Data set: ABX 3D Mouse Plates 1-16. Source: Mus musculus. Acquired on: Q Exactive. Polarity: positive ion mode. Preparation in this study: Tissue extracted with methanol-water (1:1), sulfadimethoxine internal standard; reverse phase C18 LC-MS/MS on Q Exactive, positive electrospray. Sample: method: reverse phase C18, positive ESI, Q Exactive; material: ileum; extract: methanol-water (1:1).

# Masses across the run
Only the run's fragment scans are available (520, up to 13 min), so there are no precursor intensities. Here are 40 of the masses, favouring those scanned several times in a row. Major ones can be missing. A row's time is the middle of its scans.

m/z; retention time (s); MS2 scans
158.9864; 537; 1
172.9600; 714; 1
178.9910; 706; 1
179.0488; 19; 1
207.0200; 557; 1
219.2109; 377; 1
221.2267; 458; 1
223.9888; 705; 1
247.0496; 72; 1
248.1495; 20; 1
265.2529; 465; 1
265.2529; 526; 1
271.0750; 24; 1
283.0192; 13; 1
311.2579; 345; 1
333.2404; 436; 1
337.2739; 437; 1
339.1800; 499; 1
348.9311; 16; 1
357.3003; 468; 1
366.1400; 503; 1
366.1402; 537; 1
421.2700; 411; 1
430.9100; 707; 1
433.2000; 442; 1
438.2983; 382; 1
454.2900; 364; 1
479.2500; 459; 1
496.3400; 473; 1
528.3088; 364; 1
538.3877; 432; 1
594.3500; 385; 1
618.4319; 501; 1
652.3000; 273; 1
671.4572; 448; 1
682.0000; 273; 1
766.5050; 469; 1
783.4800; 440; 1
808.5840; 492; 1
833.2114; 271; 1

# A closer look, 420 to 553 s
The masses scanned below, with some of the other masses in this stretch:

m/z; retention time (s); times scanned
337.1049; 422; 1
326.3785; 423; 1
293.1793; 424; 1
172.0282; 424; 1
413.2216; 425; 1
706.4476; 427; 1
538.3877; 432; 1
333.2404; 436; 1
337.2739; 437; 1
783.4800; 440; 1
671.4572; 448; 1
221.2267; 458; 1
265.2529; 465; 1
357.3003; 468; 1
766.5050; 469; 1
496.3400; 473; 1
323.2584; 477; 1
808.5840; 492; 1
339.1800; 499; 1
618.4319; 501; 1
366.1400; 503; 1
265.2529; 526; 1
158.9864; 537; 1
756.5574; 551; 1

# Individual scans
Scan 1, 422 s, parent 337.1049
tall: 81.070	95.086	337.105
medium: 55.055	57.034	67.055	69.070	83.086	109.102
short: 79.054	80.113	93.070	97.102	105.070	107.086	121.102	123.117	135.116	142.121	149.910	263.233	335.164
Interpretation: Fragment formulas: 95.086 C7H11+, 81.070 C6H9+. Ion C18H18NaO5+, likely [M+Na]+ of C18H18O5; structure open. Confidence 0.76.

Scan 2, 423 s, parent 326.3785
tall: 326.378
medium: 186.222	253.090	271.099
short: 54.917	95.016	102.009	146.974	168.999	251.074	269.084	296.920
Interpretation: Ion formula probably C22H48N+.

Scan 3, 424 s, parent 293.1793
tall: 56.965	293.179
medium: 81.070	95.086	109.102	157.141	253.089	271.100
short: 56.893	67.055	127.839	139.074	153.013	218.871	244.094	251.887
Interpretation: Small ions: 109.102 C8H13+, 95.086 C7H11+, 81.070 C6H9+, 67.055 C5H7+. No confident formula. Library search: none.

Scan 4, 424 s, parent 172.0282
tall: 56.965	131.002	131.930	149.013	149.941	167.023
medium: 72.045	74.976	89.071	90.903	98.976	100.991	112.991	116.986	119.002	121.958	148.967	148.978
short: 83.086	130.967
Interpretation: Reads as calcium adduct ion (CaC6H9N2Na+). Confidence 0.75.

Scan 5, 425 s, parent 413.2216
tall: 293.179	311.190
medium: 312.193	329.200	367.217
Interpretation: Mass differences fit CH2O2 to 367.217. Candidate ion formulas, none certain: C19H33N4O4S+, score 0.24. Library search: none.

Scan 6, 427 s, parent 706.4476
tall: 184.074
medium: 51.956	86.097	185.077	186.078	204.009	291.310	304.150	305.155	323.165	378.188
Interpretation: Fragments: 323.165 C21H23O3+, 305.155 C21H21O2+, 184.074 C5H15NO4P+, 86.097 C5H12N+. Precursor ion composition C39H65NO8P+; no structure assigned.

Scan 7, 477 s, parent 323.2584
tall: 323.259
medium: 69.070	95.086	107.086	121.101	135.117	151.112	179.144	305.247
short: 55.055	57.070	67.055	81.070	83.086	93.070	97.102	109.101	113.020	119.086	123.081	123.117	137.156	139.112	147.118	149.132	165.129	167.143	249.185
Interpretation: Assigned ions: 305.247 C20H33O2+, 135.117 C10H15+, 121.101 C9H13+, 107.086 C8H11+, 95.086 C7H11+, 69.070 C5H9+. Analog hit: FA 18:1 | [M+H-H2O]+ | delta +58.0055 | +C2H2O2. 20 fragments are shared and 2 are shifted. That gives C20H35O3+. The link is tentative.

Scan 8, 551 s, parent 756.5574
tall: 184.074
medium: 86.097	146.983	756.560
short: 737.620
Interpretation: Fragment formulas: 184.074 C5H15NO4P+, 86.097 C5H12N+. Lipid PC 34:3 (C42H78NO8P, [M+H]+); chains and positions are not fixed. Confidence 0.93.

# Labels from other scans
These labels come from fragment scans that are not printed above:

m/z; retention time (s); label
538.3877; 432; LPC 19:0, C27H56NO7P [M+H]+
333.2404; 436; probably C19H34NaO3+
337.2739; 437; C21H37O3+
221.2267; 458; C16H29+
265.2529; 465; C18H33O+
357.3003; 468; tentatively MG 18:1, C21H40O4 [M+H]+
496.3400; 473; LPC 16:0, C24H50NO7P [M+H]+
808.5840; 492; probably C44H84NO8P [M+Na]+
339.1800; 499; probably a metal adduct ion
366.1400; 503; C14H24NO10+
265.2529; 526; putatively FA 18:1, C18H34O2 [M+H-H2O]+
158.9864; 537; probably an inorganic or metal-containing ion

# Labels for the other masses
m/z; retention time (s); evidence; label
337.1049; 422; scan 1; probably C18H18O5 [M+Na]+
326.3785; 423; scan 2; tentatively C22H48N+
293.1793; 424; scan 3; no label
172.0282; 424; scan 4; probably a calcium adduct ion
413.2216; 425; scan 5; no label
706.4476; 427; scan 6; C39H65NO8P+
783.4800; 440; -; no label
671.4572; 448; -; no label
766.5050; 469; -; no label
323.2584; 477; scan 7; C20H35O3+
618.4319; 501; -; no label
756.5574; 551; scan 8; PC 34:3, C42H78NO8P [M+H]+